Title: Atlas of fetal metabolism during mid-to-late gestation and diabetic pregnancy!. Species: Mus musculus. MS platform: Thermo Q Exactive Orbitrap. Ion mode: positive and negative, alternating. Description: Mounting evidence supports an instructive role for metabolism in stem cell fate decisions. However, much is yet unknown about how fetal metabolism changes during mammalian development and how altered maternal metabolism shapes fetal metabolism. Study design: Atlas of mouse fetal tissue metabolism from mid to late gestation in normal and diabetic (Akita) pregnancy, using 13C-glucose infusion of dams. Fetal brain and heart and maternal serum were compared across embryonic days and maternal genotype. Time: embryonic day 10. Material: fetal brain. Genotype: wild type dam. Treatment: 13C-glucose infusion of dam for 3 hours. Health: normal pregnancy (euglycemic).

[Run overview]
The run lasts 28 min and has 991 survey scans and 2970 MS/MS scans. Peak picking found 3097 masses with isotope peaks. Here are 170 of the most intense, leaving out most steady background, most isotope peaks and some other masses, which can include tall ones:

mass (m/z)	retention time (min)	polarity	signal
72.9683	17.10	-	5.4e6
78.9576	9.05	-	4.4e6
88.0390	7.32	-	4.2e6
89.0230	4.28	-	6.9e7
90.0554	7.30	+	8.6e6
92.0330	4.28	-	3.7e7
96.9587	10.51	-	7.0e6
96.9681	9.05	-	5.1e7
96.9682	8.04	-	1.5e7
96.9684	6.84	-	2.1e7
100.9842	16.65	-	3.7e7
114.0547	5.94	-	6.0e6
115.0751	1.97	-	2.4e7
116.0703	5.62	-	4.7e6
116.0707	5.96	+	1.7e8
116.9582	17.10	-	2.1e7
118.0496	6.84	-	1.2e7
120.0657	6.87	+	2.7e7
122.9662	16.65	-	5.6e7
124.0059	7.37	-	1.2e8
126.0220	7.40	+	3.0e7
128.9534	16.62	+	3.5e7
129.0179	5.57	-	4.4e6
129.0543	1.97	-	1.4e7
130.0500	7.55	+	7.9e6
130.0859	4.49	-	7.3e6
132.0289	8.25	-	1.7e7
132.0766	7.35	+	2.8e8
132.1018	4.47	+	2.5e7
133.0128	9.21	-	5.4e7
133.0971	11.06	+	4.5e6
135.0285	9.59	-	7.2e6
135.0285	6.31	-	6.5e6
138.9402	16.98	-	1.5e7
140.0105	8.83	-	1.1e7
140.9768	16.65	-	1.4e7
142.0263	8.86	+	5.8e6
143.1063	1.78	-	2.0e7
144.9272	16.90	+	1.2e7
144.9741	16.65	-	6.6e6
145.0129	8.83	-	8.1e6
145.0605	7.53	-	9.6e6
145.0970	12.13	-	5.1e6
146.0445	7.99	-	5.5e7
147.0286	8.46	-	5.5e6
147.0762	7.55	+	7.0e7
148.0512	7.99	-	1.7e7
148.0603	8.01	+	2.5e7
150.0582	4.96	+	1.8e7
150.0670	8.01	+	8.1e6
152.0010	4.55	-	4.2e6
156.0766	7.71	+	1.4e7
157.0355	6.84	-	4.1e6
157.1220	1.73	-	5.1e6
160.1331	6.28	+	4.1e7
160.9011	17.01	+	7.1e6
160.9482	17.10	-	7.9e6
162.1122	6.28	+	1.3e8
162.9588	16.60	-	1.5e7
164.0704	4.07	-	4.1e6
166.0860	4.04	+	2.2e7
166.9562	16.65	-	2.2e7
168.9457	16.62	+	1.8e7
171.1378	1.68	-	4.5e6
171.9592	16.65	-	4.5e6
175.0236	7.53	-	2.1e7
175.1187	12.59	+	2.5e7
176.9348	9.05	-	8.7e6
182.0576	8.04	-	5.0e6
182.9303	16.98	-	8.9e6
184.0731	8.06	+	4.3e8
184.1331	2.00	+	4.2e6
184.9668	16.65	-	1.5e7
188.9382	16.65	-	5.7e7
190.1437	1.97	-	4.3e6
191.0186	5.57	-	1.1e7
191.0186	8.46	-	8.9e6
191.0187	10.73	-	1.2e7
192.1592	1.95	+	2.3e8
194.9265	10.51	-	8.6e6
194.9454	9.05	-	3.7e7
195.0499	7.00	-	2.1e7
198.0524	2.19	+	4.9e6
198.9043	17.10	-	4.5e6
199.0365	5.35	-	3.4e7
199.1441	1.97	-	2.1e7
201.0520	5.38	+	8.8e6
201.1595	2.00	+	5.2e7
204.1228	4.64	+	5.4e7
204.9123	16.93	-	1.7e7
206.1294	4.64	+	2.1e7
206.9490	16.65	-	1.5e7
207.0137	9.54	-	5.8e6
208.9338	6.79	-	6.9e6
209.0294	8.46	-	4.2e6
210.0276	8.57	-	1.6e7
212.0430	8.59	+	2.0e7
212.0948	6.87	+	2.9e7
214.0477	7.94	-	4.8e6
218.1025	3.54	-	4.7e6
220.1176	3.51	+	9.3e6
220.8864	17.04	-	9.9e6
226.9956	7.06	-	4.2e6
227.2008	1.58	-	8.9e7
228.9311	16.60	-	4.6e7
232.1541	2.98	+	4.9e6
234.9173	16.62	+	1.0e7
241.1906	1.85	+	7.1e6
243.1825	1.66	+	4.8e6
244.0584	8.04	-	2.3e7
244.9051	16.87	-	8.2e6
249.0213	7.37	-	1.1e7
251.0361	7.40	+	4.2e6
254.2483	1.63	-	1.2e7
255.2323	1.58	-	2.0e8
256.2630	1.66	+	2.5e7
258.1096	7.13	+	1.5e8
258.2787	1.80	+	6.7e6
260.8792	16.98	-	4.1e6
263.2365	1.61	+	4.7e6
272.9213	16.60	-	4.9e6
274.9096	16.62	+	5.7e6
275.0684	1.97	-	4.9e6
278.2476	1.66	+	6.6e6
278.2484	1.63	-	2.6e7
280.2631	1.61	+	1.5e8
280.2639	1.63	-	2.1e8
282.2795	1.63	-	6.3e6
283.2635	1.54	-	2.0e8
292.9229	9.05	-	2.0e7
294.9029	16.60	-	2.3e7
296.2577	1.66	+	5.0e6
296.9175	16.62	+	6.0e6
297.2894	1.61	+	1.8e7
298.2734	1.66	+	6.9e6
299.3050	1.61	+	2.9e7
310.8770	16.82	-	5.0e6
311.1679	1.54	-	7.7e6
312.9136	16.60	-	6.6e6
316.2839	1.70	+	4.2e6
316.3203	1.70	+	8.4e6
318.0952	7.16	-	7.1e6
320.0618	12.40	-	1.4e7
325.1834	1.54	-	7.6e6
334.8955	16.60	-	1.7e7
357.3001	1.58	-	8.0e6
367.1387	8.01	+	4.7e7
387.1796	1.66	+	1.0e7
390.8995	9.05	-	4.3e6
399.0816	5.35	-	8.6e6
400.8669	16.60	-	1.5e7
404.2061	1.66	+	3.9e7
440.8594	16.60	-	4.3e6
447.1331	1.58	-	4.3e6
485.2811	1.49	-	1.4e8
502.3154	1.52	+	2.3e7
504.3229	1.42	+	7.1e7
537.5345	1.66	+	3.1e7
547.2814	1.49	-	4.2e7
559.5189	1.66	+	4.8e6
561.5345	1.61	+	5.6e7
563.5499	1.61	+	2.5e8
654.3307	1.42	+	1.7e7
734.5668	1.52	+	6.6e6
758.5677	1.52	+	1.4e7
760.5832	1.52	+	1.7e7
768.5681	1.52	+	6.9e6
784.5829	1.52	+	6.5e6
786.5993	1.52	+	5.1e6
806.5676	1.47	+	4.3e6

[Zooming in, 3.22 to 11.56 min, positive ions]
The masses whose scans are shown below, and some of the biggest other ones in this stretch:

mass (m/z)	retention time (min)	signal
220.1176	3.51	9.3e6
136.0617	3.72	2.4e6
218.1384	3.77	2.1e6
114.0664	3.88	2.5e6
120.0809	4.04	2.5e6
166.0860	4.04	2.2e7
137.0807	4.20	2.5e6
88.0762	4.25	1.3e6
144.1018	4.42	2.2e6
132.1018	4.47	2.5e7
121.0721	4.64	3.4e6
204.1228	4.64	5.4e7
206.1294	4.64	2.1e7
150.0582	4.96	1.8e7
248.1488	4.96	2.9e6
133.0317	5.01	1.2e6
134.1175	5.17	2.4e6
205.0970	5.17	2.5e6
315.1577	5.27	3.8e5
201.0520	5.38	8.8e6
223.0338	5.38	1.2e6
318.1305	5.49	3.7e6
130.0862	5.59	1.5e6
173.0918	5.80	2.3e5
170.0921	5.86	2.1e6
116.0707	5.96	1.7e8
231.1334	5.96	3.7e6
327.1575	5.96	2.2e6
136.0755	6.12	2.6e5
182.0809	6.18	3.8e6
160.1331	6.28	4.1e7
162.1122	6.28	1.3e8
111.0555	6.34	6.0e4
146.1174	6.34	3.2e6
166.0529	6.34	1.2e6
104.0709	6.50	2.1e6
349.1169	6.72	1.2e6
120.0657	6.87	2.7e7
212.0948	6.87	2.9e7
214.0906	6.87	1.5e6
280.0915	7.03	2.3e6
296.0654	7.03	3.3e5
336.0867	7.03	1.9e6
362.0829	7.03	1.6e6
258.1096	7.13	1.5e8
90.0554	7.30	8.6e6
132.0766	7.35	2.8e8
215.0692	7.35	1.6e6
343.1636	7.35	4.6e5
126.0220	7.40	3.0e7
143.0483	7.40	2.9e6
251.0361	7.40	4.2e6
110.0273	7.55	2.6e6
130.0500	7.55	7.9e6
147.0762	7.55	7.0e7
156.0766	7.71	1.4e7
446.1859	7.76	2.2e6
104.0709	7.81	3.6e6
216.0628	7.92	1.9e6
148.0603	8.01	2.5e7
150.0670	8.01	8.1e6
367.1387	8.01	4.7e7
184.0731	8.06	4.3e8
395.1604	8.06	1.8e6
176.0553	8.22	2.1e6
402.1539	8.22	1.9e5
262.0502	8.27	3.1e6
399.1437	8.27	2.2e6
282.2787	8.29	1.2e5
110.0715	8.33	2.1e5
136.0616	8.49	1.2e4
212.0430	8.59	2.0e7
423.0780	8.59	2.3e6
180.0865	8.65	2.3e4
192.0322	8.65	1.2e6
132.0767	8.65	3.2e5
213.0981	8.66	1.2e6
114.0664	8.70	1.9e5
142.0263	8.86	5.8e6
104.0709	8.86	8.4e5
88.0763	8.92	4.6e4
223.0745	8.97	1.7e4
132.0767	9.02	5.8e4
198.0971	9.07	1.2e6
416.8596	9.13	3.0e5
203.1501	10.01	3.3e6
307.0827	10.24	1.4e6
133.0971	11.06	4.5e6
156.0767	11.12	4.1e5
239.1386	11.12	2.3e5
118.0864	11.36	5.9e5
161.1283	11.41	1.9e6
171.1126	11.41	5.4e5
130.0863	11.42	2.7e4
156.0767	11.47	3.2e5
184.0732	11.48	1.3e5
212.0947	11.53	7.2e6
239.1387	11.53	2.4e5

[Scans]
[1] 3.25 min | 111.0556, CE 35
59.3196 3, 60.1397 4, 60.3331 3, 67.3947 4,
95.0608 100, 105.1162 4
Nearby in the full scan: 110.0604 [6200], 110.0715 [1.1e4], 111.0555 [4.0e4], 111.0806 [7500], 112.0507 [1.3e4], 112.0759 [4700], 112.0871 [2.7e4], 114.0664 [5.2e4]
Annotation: Tentative composition C5H7N2O+. This scan alone may not settle the call.

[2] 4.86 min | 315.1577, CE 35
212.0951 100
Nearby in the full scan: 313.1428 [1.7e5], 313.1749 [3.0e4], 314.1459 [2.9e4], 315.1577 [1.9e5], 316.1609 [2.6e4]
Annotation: Tentative formulas, best first: C13H24N4O3P+ 0.27.

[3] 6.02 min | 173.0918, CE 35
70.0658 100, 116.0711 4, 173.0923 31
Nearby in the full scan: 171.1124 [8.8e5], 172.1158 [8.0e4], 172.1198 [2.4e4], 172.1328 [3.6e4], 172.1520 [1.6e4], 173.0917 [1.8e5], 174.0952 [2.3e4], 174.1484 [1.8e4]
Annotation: [M+H]+ of C7H12N2O3; a weak lead is Glycyl-L-proline, NCC(=O)N1CCCC1C(=O)O or something close to it.
Peaks: 173.0923 precursor | 70.0658 C4H8N+

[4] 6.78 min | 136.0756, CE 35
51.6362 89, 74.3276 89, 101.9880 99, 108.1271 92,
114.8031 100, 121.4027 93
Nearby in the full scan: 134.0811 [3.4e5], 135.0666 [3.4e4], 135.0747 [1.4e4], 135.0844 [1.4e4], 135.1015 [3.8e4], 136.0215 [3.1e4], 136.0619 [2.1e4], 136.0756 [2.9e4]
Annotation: The ion is C8H10NO+. May be an in-source fragment. Some main peaks are unassigned, so the spectrum may be mixed. The spectrum may be mixed.

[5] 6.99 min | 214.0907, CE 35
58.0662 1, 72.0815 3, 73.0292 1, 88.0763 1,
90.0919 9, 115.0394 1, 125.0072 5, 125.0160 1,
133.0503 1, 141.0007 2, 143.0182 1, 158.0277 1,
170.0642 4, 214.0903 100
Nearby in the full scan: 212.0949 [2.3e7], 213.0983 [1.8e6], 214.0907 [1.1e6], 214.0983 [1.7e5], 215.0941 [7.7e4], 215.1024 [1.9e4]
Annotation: Tentative composition C7H18NO4S+. What was isolated is the M+2 isotope of that ion.

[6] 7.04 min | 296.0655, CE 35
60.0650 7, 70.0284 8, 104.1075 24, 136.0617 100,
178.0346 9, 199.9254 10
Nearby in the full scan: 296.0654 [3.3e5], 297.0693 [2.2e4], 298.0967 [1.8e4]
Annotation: The ion is C8H20KNO6P+. Another ion of the same compound would help confirm this.

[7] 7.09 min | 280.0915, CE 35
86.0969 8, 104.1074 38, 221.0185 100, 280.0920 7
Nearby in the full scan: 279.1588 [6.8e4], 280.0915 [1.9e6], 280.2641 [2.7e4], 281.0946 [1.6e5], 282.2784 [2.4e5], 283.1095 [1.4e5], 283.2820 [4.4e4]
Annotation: C8H20NO6P, seen as [M+Na]+; assigned to Glycero-3-phosphocholine, C[N+](C)(C)CCOP(=O)([O-])OCC(O)CO. Class: Glycerophospholipids.
Peaks: 280.0920 precursor | 221.0185 C5H11NaO6P+ (*CCOP(=O)([O-])OCC(O)CO) | 104.1074 C5H14NO+ choline | 86.0969 C5H12N+
Candidates for C8H20NO6P [M+Na]+, with the chance of each: Glycero-3-phosphocholine, C[N+](C)(C)CCOP(=O)([O-])OCC(O)CO (98%) | other (2%)

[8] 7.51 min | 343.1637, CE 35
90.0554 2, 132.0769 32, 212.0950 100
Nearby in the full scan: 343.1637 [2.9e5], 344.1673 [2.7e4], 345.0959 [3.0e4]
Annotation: No annotation.

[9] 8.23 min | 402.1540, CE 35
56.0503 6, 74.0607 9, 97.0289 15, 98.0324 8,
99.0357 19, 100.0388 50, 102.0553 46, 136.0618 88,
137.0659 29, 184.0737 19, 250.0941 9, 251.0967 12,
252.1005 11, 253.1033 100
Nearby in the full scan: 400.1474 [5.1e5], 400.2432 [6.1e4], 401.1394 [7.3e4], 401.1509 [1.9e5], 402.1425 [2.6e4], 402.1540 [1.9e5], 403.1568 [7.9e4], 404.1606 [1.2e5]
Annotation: Fragments with one fitting formula: 102.0553 C4H8NO2+, 100.0388 C4H6NO2+, 97.0289 C5H5O2+, 74.0607 C3H8NO+, 56.0503 C3H6N+.

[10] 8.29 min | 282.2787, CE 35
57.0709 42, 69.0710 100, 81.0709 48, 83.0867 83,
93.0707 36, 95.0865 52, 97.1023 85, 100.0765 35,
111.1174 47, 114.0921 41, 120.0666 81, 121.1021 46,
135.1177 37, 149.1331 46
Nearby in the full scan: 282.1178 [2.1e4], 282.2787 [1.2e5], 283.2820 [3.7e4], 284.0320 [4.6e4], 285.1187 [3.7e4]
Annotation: Likely formula C18H35NO ([M+H]+, ion C18H36NO+).
Peaks: 149.1331 C11H17+ | 135.1177 C10H15+ | 121.1021 C9H13+ | 114.0921 C6H12NO+ | 111.1174 C8H15+ | 100.0765 C5H10NO+ | 97.1023 C7H13+ | 95.0865 C7H11+ | 93.0707 C7H9+ | 81.0709 C6H9+ | 69.0710 C5H9+ | 57.0709 C4H9+

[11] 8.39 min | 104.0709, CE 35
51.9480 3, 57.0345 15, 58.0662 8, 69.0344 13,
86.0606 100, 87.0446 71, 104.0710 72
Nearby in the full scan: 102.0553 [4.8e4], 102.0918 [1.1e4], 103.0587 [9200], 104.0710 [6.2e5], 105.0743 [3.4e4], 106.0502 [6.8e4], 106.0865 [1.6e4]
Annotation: Likely gamma-Aminobutyric acid, NCCCC(=O)O (C4H9NO2, [M+H]+).
Peaks: 104.0710 precursor | 87.0446 C4H7O2+ | 86.0606 C4H8NO+ | 69.0344 C4H5O+ | 58.0662 C3H8N+ | 57.0345 C3H5O+
Candidates for C4H9NO2 [M+H]+, with the chance of each: gamma-Aminobutyric acid, NCCCC(=O)O (73%) | other (27%)

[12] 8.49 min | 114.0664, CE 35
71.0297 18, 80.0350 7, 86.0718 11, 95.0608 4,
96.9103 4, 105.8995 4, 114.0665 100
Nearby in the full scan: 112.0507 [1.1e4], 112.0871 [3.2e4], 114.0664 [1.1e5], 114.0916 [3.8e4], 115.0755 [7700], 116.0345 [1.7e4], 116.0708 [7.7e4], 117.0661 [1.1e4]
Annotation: Likely formula C4H7N3O ([M+H]+, ion C4H8N3O+).

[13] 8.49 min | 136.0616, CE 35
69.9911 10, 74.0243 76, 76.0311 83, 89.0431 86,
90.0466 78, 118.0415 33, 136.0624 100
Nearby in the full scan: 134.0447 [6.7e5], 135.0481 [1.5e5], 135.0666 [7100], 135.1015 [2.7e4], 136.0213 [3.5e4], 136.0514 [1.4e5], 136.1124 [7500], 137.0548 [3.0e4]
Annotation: Tentative composition C5H6N5+. Some main peaks are unassigned, so the spectrum may be mixed. The spectrum may be mixed.

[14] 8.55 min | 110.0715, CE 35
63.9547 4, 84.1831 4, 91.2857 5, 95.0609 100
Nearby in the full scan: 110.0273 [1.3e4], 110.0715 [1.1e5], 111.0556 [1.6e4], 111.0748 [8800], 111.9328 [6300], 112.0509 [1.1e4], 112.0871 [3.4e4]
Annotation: Tentative composition C5H8N3+. This scan alone may not settle the call.

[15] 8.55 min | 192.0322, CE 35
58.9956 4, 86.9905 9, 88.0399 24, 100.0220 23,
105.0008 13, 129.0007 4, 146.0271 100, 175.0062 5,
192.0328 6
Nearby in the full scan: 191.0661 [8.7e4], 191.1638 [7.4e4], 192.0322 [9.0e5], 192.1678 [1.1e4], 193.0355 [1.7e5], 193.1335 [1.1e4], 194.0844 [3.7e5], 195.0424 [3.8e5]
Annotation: Tentatively 2-methyl-1,3-thiazolidine-2,4-dicarboxylic acid, CC1(C(=O)O)NC(C(=O)O)CS1 (C6H9NO4S, [M+H]+).
Peaks: 192.0328 precursor | 175.0062 C6H7O4S+ | 146.0271 C5H8NO2S+ | 105.0008 C3H5O2S+ | 100.0220 C4H6NS+ | 88.0399 C3H6NO2+ | 86.9905 C3H3OS+
Candidates for C6H9NO4S [M+H]+, with the chance of each: 2-methyl-1,3-thiazolidine-2,4-dicarboxylic acid, CC1(C(=O)O)NC(C(=O)O)CS1 (50%) | 2-(carboxymethyl)-1,3-thiazolidine-4-carboxylic acid, O=C(O)CC1NC(C(=O)O)CS1 (8%) | 2-methyl-1,3-thiazolidine-2,5-dicarboxylic acid, CC1(C(=O)O)NCC(C(=O)O)S1 (5%) | thiomorpholine-3,5-dicarboxylic acid, O=C(O)C1CSCC(C(=O)O)N1 (4%) | other (33%)

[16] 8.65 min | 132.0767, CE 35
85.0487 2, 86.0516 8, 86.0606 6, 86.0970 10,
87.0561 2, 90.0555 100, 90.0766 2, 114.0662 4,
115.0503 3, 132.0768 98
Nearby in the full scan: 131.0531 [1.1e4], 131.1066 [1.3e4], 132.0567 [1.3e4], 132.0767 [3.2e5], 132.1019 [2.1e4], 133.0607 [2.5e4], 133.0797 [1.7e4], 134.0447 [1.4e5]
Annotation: Tentatively Creatine, CN(CC(=O)O)C(=N)N (C4H9N3O2, [M+H]+).
Peaks: 132.0768 precursor | 90.0555 C3H8NO2+
Candidates for C4H9N3O2 [M+H]+, with the chance of each: Creatine, CN(CC(=O)O)C(=N)N (68%) | other (32%)

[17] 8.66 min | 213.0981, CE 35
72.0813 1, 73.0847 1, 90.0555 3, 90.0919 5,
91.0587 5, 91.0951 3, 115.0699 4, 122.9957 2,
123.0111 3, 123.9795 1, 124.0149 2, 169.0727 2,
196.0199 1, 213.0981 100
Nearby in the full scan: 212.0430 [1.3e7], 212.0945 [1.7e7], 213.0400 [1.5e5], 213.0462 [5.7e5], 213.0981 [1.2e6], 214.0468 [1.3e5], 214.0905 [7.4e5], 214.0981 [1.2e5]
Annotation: The ion is C7H18NO4S+. Class: Organic sulfonic acids and derivatives. What was isolated is the M+1 isotope of that ion.

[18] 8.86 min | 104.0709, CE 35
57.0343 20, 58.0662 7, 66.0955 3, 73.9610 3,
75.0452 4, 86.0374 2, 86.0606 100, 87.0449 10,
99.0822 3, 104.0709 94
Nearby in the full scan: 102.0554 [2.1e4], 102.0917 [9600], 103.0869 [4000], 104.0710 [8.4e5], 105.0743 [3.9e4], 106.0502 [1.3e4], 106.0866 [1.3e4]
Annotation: Tentatively 3-aminoisobutanoic acid, CC(CN)C(=O)O (C4H9NO2, [M+H]+).
Peaks: 104.0709 precursor | 87.0449 C4H7O2+ | 86.0606 C4H8NO+ | 75.0452 C3H7O2+ | 58.0662 C3H8N+ | 57.0343 C3H5O+
Candidates for C4H9NO2 [M+H]+, with the chance of each: 3-aminoisobutanoic acid, CC(CN)C(=O)O (62%) | other (38%)

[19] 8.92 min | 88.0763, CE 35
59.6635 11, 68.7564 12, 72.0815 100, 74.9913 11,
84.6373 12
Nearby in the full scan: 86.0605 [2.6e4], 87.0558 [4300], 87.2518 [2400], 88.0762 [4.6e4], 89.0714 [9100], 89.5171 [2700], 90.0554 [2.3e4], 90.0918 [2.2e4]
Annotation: Tentative composition C4H10NO+.

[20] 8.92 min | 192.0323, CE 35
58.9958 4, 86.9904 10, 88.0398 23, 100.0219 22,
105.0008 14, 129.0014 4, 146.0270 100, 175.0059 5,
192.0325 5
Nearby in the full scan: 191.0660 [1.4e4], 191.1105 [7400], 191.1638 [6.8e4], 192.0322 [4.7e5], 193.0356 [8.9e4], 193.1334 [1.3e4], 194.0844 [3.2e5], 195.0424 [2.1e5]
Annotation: Tentatively 2-methyl-1,3-thiazolidine-2,4-dicarboxylic acid, CC1(C(=O)O)NC(C(=O)O)CS1 (C6H9NO4S, [M+H]+).
Peaks: 192.0325 precursor | 175.0059 C6H7O4S+ | 146.0270 C5H8NO2S+ | 105.0008 C3H5O2S+ | 100.0219 C4H6NS+ | 88.0398 C3H6NO2+ | 86.9904 C3H3OS+ | 58.9958 C2H3S+
Candidates for C6H9NO4S [M+H]+, with the chance of each: 2-methyl-1,3-thiazolidine-2,4-dicarboxylic acid, CC1(C(=O)O)NC(C(=O)O)CS1 (50%) | 2-(carboxymethyl)-1,3-thiazolidine-4-carboxylic acid, O=C(O)CC1NC(C(=O)O)CS1 (8%) | 2-methyl-1,3-thiazolidine-2,5-dicarboxylic acid, CC1(C(=O)O)NCC(C(=O)O)S1 (5%) | thiomorpholine-3,5-dicarboxylic acid, O=C(O)C1CSCC(C(=O)O)N1 (4%) | other (33%)

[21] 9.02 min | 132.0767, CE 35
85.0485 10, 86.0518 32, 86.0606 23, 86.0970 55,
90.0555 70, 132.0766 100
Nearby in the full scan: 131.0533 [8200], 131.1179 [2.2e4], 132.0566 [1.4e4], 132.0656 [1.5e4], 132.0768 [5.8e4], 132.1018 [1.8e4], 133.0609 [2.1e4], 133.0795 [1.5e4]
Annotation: Fragments with one fitting formula: 90.0555 C3H8NO2+, 86.0606 C4H8NO+.

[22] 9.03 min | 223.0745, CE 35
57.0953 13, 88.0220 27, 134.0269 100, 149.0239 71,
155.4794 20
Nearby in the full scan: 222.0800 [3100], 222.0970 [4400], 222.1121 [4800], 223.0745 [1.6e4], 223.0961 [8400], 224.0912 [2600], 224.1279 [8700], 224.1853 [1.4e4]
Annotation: C7H14N2O4S, seen as [M+H]+; assigned to Cystathionine, NC(CCSCC(N)C(=O)O)C(=O)O. Class: Carboxylic acids and derivatives.
Peaks: 134.0269 C4H8NO2S+ | 88.0220 C3H6NS+
Candidates for C7H14N2O4S [M+H]+, with the chance of each: Cystathionine, NC(CCSCC(N)C(=O)O)C(=O)O (91%) | other (9%)

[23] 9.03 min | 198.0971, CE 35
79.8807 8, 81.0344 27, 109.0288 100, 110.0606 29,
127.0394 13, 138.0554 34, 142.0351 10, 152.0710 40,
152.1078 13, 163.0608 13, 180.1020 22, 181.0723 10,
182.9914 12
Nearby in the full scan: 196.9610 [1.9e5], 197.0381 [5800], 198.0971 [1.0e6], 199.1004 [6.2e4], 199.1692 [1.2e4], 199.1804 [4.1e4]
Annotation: [M+NH4]+ of C6H12O6; probably myo-Inositol, OC1C(O)C(O)C(O)C(O)C1O or a near isomer.
Peaks: 163.0608 C6H11O5+ | 127.0394 C6H7O3+ | 109.0288 C6H5O2+ | 81.0344 C5H5O+

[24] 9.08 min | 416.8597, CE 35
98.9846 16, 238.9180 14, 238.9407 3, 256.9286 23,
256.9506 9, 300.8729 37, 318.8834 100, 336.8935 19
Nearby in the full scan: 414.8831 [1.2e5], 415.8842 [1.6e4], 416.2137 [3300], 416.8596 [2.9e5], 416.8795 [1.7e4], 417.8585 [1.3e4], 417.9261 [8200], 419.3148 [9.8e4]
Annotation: Likely inorganic or metal-containing ion.

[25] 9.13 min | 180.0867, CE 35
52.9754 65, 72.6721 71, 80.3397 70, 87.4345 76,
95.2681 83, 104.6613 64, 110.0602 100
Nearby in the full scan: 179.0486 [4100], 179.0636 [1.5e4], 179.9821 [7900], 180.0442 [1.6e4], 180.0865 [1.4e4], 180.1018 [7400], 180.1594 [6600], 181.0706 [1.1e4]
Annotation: The ion is C6H14NO5+. This scan alone may not settle the call. Some main peaks are unassigned, so the spectrum may be mixed. The spectrum may be mixed.

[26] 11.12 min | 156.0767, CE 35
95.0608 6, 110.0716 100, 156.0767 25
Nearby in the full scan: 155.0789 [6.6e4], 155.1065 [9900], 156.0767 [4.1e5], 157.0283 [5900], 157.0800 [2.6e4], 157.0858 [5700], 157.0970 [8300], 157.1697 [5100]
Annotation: C6H9N3O2, seen as [M+H]+; assigned to histidine, NC(Cc1c[nH]cn1)C(=O)O.
Peaks: 156.0767 precursor | 110.0716 C5H8N3+ histidine immonium | 95.0608 C5H7N2+
Candidates for C6H9N3O2 [M+H]+, with the chance of each: histidine, NC(Cc1c[nH]cn1)C(=O)O (90%) | other (10%)

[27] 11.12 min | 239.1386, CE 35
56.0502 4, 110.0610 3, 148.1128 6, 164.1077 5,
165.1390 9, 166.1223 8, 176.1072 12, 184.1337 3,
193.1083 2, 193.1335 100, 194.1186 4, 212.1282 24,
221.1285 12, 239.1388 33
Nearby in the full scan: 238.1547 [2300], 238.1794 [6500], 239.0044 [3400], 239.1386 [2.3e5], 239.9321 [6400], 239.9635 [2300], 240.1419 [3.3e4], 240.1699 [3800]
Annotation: The ion is C12H19N2O3+.
Peaks: 239.1388 precursor | 221.1285 C12H17N2O2+ | 212.1282 C11H18NO3+ | 194.1186 C11H16NO2+ | 193.1335 C11H17N2O+ | 176.1072 C11H14NO+ | 166.1223 C10H16NO+ | 165.1390 C10H17N2+ | 164.1077 C10H14NO+ | 148.1128 C10H14N+
Candidates for C12H18N2O3 [M+H]+, with the chance of each: O=C(O)C1C2CNCC(C2)C2CCCC(=O)N21 (4%) | 2-amino-6-(2-formyl-5-methylpyrrol-1-yl)hexanoic acid, Cc1ccc(C=O)n1CCCCC(N)C(=O)O (in silico) (4%) | O=C(O)C1CC2(CN1)CC1(CCCC1)NC2=O (3%) | other (89%)

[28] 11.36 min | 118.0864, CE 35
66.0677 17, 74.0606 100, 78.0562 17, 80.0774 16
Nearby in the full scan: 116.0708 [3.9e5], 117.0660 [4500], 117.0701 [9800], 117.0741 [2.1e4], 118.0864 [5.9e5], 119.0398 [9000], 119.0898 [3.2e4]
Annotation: The ion is C5H12NO2+.
Peaks: 74.0606 C3H8NO+

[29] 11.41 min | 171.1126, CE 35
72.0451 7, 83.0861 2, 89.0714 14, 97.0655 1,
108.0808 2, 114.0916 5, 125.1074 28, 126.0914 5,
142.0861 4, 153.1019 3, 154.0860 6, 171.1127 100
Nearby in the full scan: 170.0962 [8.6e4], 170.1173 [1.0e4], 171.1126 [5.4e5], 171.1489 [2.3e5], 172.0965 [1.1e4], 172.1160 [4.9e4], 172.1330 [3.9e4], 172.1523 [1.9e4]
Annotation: The ion is C8H15N2O2+.
Peaks: 171.1127 precursor | 154.0860 C8H12NO2+ | 153.1019 C8H13N2O+ | 142.0861 C7H12NO2+ | 126.0914 C7H12NO+ | 125.1074 C7H13N2+ | 114.0916 C6H12NO+ | 108.0808 C7H10N+ | 89.0714 C3H9N2O+ | 83.0861 C6H11+ | 72.0451 C3H6NO+
Candidates for C8H14N2O2 [M+H]+, with the chance of each: 1,5-diazecane-2,6-dione, O=C1CCCCNC(=O)CCN1 (10%) | other (90%)

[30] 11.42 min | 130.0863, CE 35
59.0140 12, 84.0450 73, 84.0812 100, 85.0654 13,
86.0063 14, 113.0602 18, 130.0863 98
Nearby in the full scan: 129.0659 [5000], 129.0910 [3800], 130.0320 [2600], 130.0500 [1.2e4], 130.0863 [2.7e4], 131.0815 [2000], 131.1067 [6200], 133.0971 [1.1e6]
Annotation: The ion is C6H12NO2+.
Peaks: 130.0863 precursor | 113.0602 C6H9O2+ | 85.0654 C5H9O+ | 84.0812 C5H10N+ | 84.0450 C4H6NO+
Candidates, with the chance of each: Pipecolic acid, O=C(O)C1CCCCN1 as [M+H]+ (13%) | cycloleucine, NC1(C(=O)O)CCCC1 as [M+H]+ (7%) | 2-iminohexanoic acid, CCCCC(=N)C(=O)O as [M+H]+ (4%) | Hydroxyisoleucine, CC(O)C(C)C(N)C(=O)O as [M+H-H2O]+ (3%) | other (73%)

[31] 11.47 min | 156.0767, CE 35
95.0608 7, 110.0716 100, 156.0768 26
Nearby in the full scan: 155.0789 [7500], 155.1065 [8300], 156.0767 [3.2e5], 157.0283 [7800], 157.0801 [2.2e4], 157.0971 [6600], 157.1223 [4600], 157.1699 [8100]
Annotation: C6H9N3O2, seen as [M+H]+; assigned to histidine, NC(Cc1c[nH]cn1)C(=O)O.
Peaks: 156.0768 precursor | 110.0716 C5H8N3+ histidine immonium | 95.0608 C5H7N2+
Candidates for C6H9N3O2 [M+H]+, with the chance of each: histidine, NC(Cc1c[nH]cn1)C(=O)O (90%) | other (10%)

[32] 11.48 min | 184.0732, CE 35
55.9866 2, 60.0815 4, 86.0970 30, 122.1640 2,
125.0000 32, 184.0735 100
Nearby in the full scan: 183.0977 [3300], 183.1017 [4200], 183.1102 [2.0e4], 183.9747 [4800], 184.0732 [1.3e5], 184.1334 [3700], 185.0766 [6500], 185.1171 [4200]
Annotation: The ion is C5H15NO4P+.
Peaks: 184.0735 precursor | 125.0000 C2H6O4P+ | 86.0970 C5H12N+ | 60.0815 C3H10N+

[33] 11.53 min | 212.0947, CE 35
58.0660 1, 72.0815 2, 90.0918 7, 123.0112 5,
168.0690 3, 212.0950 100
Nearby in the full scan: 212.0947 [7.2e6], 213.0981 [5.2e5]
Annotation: The ion is C7H18NO4S+. Class: Organic sulfonic acids and derivatives.
Peaks: 212.0950 precursor | 168.0690 C5H14NO3S+ | 123.0112 C3H7O3S+ | 90.0918 C4H12NO+ | 72.0815 C4H10N+ | 58.0660 C3H8N+

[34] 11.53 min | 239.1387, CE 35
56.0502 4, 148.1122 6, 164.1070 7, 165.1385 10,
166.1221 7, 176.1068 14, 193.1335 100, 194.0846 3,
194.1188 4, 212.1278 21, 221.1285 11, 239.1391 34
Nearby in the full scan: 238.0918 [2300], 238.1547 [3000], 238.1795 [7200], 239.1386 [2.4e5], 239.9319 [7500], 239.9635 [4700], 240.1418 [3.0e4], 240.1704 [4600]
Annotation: The ion is C12H19N2O3+.
Peaks: 239.1391 precursor | 221.1285 C12H17N2O2+ | 212.1278 C11H18NO3+ | 193.1335 C11H17N2O+ | 176.1068 C11H14NO+ | 166.1221 C10H16NO+ | 165.1385 C10H17N2+ | 164.1070 C10H14NO+ | 148.1122 C10H14N+
Candidates for C12H18N2O3 [M+H]+, with the chance of each: O=C(O)C1C2CNCC(C2)C2CCCC(=O)N21 (4%) | 2-amino-6-(2-formyl-5-methylpyrrol-1-yl)hexanoic acid, Cc1ccc(C=O)n1CCCCC(N)C(=O)O (in silico) (4%) | O=C(O)C1CC2(CN1)CC1(CCCC1)NC2=O (3%) | other (89%)

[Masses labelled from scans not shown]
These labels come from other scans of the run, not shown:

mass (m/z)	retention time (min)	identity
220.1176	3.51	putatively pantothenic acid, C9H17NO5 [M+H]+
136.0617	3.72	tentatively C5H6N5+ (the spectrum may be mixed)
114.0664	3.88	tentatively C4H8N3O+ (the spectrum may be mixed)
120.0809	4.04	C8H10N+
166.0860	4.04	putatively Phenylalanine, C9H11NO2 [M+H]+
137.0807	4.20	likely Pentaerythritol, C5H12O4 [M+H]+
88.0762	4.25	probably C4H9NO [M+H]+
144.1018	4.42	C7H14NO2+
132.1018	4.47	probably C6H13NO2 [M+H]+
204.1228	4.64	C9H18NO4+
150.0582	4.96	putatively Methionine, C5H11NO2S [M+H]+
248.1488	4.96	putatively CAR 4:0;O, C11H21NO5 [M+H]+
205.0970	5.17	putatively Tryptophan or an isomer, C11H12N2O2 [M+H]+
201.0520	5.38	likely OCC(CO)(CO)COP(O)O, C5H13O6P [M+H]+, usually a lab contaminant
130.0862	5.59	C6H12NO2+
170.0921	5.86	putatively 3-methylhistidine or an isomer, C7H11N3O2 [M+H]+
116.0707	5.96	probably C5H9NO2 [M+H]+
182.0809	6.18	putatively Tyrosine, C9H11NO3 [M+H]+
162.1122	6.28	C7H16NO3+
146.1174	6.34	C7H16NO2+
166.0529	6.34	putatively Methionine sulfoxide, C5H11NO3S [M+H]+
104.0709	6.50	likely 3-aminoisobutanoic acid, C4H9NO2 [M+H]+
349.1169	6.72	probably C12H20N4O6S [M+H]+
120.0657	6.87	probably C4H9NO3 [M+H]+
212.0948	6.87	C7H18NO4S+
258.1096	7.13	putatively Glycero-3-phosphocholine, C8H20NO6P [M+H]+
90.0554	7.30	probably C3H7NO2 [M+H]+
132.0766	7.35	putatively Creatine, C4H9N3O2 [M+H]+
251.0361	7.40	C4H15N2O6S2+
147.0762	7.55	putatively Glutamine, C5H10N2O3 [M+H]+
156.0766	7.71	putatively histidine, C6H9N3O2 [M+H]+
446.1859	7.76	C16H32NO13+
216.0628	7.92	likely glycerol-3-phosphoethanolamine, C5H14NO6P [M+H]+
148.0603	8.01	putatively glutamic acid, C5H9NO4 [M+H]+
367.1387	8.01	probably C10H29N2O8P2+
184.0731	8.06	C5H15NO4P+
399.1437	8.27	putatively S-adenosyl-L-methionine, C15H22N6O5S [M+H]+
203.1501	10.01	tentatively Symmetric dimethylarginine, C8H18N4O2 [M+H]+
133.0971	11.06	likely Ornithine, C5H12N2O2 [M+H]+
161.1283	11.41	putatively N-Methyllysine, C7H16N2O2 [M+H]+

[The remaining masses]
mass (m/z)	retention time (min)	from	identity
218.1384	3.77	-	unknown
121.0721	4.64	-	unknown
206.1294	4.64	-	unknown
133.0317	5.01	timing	probably [M+H-NH3]+ of the molecule that gives 150.0582 (putatively Methionine)
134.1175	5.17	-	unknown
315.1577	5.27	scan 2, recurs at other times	unknown (perhaps background, or a peak's tail)
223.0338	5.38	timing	probably [M+Na]+ of the molecule that gives 201.0520 (likely OCC(CO)(CO)COP(O)O), usually a lab contaminant
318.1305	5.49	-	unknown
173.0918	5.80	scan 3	tentatively Glycyl-L-proline or an isomer, C7H12N2O3 [M+H]+
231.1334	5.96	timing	probably [2M+H]+ of the molecule that gives 116.0707 (C5H9NO2)
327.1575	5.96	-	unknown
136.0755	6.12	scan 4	probably C8H10NO+ (the spectrum may be mixed)
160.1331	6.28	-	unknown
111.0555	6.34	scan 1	tentatively C5H7N2O+
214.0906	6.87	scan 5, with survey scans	probably an isotope peak of 212.0948
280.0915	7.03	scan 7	Glycero-3-phosphocholine, C8H20NO6P [M+Na]+
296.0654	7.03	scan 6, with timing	probably [M+K]+ of the molecule that gives 280.0915 (Glycero-3-phosphocholine)
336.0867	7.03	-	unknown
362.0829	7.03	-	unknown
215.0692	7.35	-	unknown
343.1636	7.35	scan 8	unknown
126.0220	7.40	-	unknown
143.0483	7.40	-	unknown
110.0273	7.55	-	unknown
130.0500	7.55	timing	probably [M+H-NH3]+ of the molecule that gives 147.0762 (putatively Glutamine)
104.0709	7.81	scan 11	likely gamma-Aminobutyric acid, C4H9NO2 [M+H]+
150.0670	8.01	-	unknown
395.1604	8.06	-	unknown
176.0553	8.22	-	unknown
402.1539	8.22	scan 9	unknown
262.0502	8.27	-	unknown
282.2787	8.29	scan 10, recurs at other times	probably C18H35NO [M+H]+ (perhaps background, or a peak's tail)
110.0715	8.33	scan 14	tentatively C5H8N3+
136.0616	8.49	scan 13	tentatively C5H6N5+ (the spectrum may be mixed)
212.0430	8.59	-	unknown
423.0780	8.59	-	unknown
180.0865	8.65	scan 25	probably C6H14NO5+ (the spectrum may be mixed)
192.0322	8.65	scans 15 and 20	tentatively 2-methyl-1,3-thiazolidine-2,4-dicarboxylic acid, C6H9NO4S [M+H]+
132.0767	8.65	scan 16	tentatively Creatine, C4H9N3O2 [M+H]+
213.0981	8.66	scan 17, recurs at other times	perhaps an isotope peak of C7H18NO4S+ (perhaps background, or a peak's tail)
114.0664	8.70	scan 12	probably C4H7N3O [M+H]+
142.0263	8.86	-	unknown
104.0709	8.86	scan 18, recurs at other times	tentatively 3-aminoisobutanoic acid, C4H9NO2 [M+H]+ (perhaps background, or a peak's tail)
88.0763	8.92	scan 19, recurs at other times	tentatively C4H10NO+ (perhaps background, or a peak's tail)
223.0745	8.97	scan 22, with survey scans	probably an isotope peak of 221.0766, and not the ion that its scan alone suggests
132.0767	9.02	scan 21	unknown
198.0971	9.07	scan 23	likely myo-Inositol or an isomer, C6H12O6 [M+NH4]+
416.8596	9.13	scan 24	probably an inorganic or metal-containing ion
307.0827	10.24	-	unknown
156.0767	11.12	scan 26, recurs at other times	histidine, C6H9N3O2 [M+H]+ (perhaps background, or a peak's tail)
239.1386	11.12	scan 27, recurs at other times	C12H19N2O3+ (perhaps background, or a peak's tail)
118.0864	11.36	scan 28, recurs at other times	C5H12NO2+ (perhaps background, or a peak's tail)
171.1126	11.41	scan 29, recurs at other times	C8H15N2O2+ (perhaps background, or a peak's tail)
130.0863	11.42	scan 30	C6H12NO2+
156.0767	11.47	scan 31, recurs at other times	histidine, C6H9N3O2 [M+H]+ (perhaps background, or a peak's tail)
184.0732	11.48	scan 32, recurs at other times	C5H15NO4P+ (perhaps background, or a peak's tail)
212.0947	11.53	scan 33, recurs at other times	C7H18NO4S+ (perhaps background, or a peak's tail)
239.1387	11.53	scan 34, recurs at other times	C12H19N2O3+ (perhaps background, or a peak's tail)

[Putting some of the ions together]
- At 4.96 min, 2 masses probably come from one molecule, putatively Methionine (C5H11NO2S): 150.0582 [M+H]+ and 133.0317 [M+H-NH3]+.
- At 5.38 min, 2 masses probably come from one molecule, likely OCC(CO)(CO)COP(O)O (C5H13O6P), usually a lab contaminant: 201.0520 [M+H]+ and 223.0338 [M+Na]+.
- At 5.96 min, 2 masses probably come from one molecule, C5H9NO2: 116.0707 [M+H]+ and 231.1334 [2M+H]+.
- At 7.03 min, 2 masses probably come from one molecule, Glycero-3-phosphocholine (C8H20NO6P): 280.0915 [M+Na]+ and 296.0654 [M+K]+.
- At 7.55 min, 2 masses probably come from one molecule, putatively Glutamine (C5H10N2O3): 147.0762 [M+H]+ and 130.0500 [M+H-NH3]+.